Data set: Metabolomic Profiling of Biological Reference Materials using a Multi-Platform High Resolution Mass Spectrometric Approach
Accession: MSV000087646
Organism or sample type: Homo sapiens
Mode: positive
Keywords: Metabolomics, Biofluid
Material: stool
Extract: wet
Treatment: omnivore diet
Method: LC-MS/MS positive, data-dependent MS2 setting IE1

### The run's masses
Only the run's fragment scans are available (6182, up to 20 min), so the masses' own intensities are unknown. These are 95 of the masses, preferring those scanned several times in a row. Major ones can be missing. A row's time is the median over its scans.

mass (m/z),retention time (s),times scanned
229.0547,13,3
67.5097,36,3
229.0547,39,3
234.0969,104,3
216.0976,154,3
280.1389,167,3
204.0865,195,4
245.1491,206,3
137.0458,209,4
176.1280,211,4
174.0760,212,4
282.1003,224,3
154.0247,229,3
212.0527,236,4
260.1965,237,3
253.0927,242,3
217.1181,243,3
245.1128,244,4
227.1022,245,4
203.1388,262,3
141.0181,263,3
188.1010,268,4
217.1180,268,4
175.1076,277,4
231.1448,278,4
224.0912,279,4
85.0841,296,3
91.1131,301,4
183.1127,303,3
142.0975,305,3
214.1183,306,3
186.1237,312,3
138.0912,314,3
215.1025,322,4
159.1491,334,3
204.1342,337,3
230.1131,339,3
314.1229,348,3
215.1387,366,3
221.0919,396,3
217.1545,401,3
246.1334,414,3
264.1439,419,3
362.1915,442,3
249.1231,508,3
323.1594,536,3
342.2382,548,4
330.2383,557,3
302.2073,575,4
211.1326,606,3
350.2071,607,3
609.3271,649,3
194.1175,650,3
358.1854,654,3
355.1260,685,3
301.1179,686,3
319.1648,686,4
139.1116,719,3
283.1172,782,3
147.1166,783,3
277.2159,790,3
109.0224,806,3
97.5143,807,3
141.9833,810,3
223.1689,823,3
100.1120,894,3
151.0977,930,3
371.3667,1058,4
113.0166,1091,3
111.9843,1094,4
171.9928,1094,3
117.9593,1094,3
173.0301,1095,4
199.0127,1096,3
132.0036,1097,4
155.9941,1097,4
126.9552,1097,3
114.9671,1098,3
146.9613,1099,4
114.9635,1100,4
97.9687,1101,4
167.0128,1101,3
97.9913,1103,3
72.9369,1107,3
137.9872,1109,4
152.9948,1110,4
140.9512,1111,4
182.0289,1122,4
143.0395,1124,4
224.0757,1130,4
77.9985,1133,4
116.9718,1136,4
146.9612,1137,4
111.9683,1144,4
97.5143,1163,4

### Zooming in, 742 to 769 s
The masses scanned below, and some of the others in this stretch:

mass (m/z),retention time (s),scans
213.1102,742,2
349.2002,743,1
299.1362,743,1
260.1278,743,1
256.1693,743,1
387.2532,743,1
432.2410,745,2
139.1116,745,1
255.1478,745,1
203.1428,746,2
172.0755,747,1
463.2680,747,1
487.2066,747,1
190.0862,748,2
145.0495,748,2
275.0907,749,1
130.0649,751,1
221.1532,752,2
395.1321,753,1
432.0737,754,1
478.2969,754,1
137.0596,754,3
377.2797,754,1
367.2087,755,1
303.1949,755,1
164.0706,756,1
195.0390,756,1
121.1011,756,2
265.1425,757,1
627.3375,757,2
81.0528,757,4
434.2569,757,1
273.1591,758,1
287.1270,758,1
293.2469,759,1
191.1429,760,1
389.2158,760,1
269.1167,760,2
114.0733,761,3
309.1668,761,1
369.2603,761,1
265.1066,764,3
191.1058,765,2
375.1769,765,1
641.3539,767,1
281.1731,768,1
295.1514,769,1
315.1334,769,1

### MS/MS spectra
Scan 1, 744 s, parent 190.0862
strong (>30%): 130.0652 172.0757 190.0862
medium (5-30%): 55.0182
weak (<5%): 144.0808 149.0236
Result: [M+H]+ of C11H11NO2; a weak lead is Indole-3-propionic acid, O=C(O)CCc1c[nH]c2ccccc12 or something close to it.
Candidates for C11H11NO2 [M+H]+, with the chance of each:
- Indole-3-propionic acid, O=C(O)CCc1c[nH]c2ccccc12: 0.48
- something else: 0.52
Assigned peaks:
- 190.0862 = C11H12NO2+ precursor
- 172.0757 = C11H10NO+
- 130.0652 = C9H8N+
- 55.0182 = C3H3O+

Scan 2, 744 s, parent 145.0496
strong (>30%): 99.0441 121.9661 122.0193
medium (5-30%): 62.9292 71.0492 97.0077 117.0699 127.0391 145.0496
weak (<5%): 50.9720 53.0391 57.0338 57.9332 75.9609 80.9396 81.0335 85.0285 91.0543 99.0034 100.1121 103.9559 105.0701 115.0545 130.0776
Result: Ion formula C6H9O4+; adduct and structure open. Some main peaks are unassigned, so the spectrum may be mixed.

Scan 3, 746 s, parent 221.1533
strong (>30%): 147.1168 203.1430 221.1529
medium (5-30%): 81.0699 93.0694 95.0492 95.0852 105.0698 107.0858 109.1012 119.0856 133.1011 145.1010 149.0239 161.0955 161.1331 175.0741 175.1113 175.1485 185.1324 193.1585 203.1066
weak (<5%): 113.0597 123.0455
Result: Ion formula C14H21O2+; adduct and structure open.
Assigned peaks:
- 221.1529 = C14H21O2+ precursor
- 203.1430 = C14H19O+
- 193.1585 = C13H21O+
- 185.1324 = C14H17+
- 175.1485 = C13H19+
- 175.1113 = C12H15O+
- 161.1331 = C12H17+
- 161.0955 = C11H13O+
- 147.1168 = C11H15+
- 145.1010 = C11H13+
- 133.1011 = C10H13+
- 119.0856 = C9H11+
- 113.0597 = C6H9O2+
- 109.1012 = C8H13+
- 107.0858 = C8H11+
- 105.0698 = C8H9+
- 95.0852 = C7H11+
- 95.0492 = C6H7O+
- 93.0694 = C7H9+
- 81.0699 = C6H9+

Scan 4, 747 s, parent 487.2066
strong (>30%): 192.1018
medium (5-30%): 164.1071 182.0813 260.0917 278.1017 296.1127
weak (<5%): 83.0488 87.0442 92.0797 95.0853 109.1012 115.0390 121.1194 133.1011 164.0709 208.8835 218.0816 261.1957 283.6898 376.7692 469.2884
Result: Ranked ion formulas (unconfirmed): C25H31N2O8+ 0.59. Under C25H31N2O8+: fragment formulas: 296.1127 C14H18NO6+, 278.1017 C14H16NO5+, 260.0917 C14H14NO4+, 192.1018 C11H14NO2+, 182.0813 C9H12NO3+, 164.1071 C10H14NO+.

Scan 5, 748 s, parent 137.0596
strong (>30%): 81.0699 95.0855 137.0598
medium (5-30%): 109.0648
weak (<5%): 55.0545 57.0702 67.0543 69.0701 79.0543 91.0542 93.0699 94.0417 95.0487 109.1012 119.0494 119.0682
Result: Ion formula C8H9O2+; adduct and structure open.
Assigned peaks:
- 137.0598 = C8H9O2+ precursor
- 119.0494 = C8H7O+
- 109.0648 = C7H9O+
- 93.0699 = C7H9+
- 91.0542 = C7H7+
- 81.0699 = C6H9+
- 79.0543 = C6H7+
- 67.0543 = C5H7+

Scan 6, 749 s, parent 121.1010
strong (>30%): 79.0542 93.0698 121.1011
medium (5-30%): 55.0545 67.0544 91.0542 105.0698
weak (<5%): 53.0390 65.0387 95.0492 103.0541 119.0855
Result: Ion formula C9H13+; adduct and structure open.
Assigned peaks:
- 121.1011 = C9H13+ precursor
- 105.0698 = C8H9+
- 93.0698 = C7H9+
- 91.0542 = C7H7+
- 79.0542 = C6H7+
- 67.0544 = C5H7+
- 65.0387 = C5H5+
- 55.0545 = C4H7+

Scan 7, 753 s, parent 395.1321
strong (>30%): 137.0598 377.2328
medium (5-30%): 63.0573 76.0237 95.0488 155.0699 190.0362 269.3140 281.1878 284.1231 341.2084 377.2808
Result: Small ions: 155.0699 C8H11O3+, 137.0598 C8H9O2+, 95.0488 C6H7O+.

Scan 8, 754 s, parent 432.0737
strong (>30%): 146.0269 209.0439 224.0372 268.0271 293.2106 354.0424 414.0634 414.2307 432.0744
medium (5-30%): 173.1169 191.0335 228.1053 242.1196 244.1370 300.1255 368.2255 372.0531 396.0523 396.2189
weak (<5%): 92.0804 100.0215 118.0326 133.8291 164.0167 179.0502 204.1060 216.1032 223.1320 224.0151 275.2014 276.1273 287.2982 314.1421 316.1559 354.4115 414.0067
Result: Neutral losses: H2O to 414.0634. Ranked ion formulas (unconfirmed): C20H18NO8S+ 0.68. Under C20H18NO8S+: peaks explained: 414.0634 C20H16NO7S+, 396.0523 C20H14NO6S+, 372.0531 C18H14NO6S+, 354.0424 C18H12NO5S+, 268.0271 C11H10NO5S+, 224.0372 C10H10NO3S+, 209.0439 C10H9O5+, 191.0335 C10H7O4+, 146.0269 C5H8NO2S+.

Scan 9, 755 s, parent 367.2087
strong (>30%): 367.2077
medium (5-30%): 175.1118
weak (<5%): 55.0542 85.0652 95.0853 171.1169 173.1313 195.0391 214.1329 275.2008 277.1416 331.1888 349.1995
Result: Ion formula probably C18H32NaO6+.
Assigned peaks:
- 367.2077 = C18H32NaO6+ precursor
- 349.1995 = C18H30NaO5+
- 277.1416 = C14H22NaO4+
- 275.2008 = C18H27O2+
- 175.1118 = C12H15O+
- 171.1169 = C13H15+
- 95.0853 = C7H11+
- 85.0652 = C5H9O+
- 55.0542 = C4H7+

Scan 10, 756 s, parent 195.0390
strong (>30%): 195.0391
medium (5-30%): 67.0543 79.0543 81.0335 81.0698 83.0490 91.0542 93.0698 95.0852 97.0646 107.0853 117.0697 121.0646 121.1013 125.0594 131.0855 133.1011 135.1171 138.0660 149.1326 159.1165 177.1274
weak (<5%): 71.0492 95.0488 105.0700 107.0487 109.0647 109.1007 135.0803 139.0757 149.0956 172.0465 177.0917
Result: Small ions: 95.0488 C6H7O+, 81.0335 C5H5O+, 71.0492 C4H7O+.

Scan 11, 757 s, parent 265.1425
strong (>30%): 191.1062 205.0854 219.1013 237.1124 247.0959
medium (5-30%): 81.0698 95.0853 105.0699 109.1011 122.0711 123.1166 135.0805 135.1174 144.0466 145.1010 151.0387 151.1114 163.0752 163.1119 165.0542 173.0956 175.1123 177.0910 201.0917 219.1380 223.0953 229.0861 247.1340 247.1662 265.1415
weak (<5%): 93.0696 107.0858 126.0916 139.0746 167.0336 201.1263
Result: Neutral losses: C2H4 to 237.1124, C3H6 to 223.0953, CH2O2 to 219.1380, C2H6O to 219.1013. Small ions: 163.1119 C11H15O+, 151.1114 C10H15O+, 145.1010 C11H13+, 135.0805 C9H11O+, 123.1166 C9H15+, 122.0711 C6H8N3+, 109.1011 C8H13+, 105.0699 C8H9+, 95.0853 C7H11+, 81.0698 C6H9+.

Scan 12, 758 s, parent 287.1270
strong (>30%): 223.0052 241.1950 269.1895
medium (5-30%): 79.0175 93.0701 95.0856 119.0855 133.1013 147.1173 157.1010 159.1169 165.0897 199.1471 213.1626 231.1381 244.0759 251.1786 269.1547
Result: Ion formula probably C17H19O4+. This scan alone may not settle the call.

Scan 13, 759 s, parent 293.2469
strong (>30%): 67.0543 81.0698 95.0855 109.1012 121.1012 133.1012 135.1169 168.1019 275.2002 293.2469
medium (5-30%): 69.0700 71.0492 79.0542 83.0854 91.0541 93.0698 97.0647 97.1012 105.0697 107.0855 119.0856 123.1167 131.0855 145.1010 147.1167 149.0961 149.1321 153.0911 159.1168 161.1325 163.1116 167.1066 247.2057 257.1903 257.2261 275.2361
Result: Ion formula C19H33O2+; adduct and structure open. Likely class: Fatty Acyls.
Assigned peaks:
- 293.2469 = C19H33O2+ precursor
- 275.2361 = C19H31O+
- 257.2261 = C19H29+
- 247.2057 = C17H27O+
- 167.1066 = C10H15O2+
- 163.1116 = C11H15O+
- 161.1325 = C12H17+
- 159.1168 = C12H15+
- 153.0911 = C9H13O2+
- 149.1321 = C11H17+
- 149.0961 = C10H13O+
- 147.1167 = C11H15+
- 145.1010 = C11H13+
- 135.1169 = C10H15+
- 133.1012 = C10H13+
- 131.0855 = C10H11+
- 123.1167 = C9H15+
- 121.1012 = C9H13+
- 119.0856 = C9H11+
- 109.1012 = C8H13+
- 107.0855 = C8H11+
- 105.0697 = C8H9+
- 97.1012 = C7H13+
- 97.0647 = C6H9O+
- 95.0855 = C7H11+
- 93.0698 = C7H9+
- 91.0541 = C7H7+
- 83.0854 = C6H11+
- 81.0698 = C6H9+
- 79.0542 = C6H7+
- 71.0492 = C4H7O+
- 69.0700 = C5H9+
- 67.0543 = C5H7+

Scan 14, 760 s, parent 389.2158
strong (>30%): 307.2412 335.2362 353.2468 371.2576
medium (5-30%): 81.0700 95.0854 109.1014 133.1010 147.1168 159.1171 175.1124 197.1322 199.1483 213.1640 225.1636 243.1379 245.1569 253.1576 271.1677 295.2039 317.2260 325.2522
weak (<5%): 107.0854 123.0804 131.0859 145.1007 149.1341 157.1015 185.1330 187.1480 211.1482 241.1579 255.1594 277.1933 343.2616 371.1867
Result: Small ions: 159.1171 C12H15+, 147.1168 C11H15+, 133.1010 C10H13+, 109.1014 C8H13+, 95.0854 C7H11+, 81.0700 C6H9+.

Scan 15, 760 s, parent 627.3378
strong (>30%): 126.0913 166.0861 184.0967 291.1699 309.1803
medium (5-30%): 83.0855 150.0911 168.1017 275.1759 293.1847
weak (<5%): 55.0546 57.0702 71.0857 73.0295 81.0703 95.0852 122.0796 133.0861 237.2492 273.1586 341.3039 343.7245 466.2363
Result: C33H47N4O8+; most likely C33H46N4O8 as [M+H]+. No structure assigned. Likely class: Tetrapyrroles and derivatives.
Assigned peaks:
- 309.1803 = C16H25N2O4+
- 291.1699 = C16H23N2O3+
- 275.1759 = C16H23N2O2+
- 184.0967 = C9H14NO3+
- 168.1017 = C9H14NO2+
- 166.0861 = C9H12NO2+
- 150.0911 = C9H12NO+
- 126.0913 = C7H12NO+
- 83.0855 = C6H11+

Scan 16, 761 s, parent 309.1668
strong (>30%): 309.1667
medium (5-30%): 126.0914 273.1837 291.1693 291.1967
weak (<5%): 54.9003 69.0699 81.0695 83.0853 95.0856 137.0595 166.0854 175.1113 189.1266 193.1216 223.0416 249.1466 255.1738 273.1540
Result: Ion formula probably C15H26NaO5+. The call may need more than this one scan.

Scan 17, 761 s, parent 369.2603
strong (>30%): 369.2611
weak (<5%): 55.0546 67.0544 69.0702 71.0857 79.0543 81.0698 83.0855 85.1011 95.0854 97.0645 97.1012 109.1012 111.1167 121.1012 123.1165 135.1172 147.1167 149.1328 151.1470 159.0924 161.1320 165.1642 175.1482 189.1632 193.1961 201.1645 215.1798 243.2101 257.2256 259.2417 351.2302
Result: Small ions: 165.1642 C12H21+, 161.1320 C12H17+, 149.1328 C11H17+, 147.1167 C11H15+, 135.1172 C10H15+, 123.1165 C9H15+, 121.1012 C9H13+, 111.1167 C8H15+, 109.1012 C8H13+, 97.1012 C7H13+, 97.0645 C6H9O+, 95.0854 C7H11+, 85.1011 C6H13+, 83.0855 C6H11+, 81.0698 C6H9+, 79.0543 C6H7+, 71.0857 C5H11+, 69.0702 C5H9+, 67.0544 C5H7+, 55.0546 C4H7+.

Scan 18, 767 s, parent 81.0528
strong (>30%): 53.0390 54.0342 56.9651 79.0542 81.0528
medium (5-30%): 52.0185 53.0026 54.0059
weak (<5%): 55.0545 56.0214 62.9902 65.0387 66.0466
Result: Unassigned.

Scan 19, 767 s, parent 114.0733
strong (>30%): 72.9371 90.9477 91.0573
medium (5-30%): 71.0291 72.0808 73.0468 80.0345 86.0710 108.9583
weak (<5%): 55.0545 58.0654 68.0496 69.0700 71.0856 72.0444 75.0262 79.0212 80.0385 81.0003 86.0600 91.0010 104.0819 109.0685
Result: Unassigned.

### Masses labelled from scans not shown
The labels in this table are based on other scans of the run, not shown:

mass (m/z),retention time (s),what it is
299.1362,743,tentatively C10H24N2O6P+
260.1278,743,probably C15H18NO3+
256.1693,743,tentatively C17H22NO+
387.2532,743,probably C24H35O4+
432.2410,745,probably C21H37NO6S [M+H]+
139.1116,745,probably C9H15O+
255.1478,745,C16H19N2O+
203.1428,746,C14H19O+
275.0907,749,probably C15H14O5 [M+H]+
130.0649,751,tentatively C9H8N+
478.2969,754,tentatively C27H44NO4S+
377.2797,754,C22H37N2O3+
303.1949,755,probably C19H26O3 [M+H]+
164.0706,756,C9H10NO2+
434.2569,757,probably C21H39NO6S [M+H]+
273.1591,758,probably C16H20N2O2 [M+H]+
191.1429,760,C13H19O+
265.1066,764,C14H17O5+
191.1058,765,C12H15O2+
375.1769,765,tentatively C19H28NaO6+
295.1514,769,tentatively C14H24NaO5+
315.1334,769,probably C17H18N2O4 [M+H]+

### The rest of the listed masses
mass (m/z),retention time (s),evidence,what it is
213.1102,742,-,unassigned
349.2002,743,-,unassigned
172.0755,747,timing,probably [M+H-H2O]+ of the molecule that gives 190.0862 (tentatively Indole-3-propionic acid or an isomer)
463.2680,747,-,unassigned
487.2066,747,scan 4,unassigned
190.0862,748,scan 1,"tentatively Indole-3-propionic acid or an isomer, C11H11NO2 [M+H]+"
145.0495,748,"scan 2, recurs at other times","probably C6H9O4+ (the spectrum may be mixed) (perhaps background, or a peak's tail)"
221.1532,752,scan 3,C14H21O2+
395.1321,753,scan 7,unassigned
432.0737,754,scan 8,unassigned
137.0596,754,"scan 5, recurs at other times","C8H9O2+ (perhaps background, or a peak's tail)"
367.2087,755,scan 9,tentatively C18H32NaO6+
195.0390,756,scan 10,unassigned
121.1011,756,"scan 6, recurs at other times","C9H13+ (perhaps background, or a peak's tail)"
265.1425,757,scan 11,unassigned
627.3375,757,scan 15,probably C33H46N4O8 [M+H]+
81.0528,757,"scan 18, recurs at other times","unassigned (perhaps background, or a peak's tail)"
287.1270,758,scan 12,tentatively C17H19O4+
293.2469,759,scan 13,C19H33O2+
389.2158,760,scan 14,unassigned
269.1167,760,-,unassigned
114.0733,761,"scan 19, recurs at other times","unassigned (perhaps background, or a peak's tail)"
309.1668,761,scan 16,tentatively C15H26NaO5+
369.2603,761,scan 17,unassigned
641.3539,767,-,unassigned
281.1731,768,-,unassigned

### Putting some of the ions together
- At 748 s, 2 masses probably come from one molecule, tentatively Indole-3-propionic acid or an isomer (C11H11NO2): 190.0862 [M+H]+ and 172.0755 [M+H-H2O]+.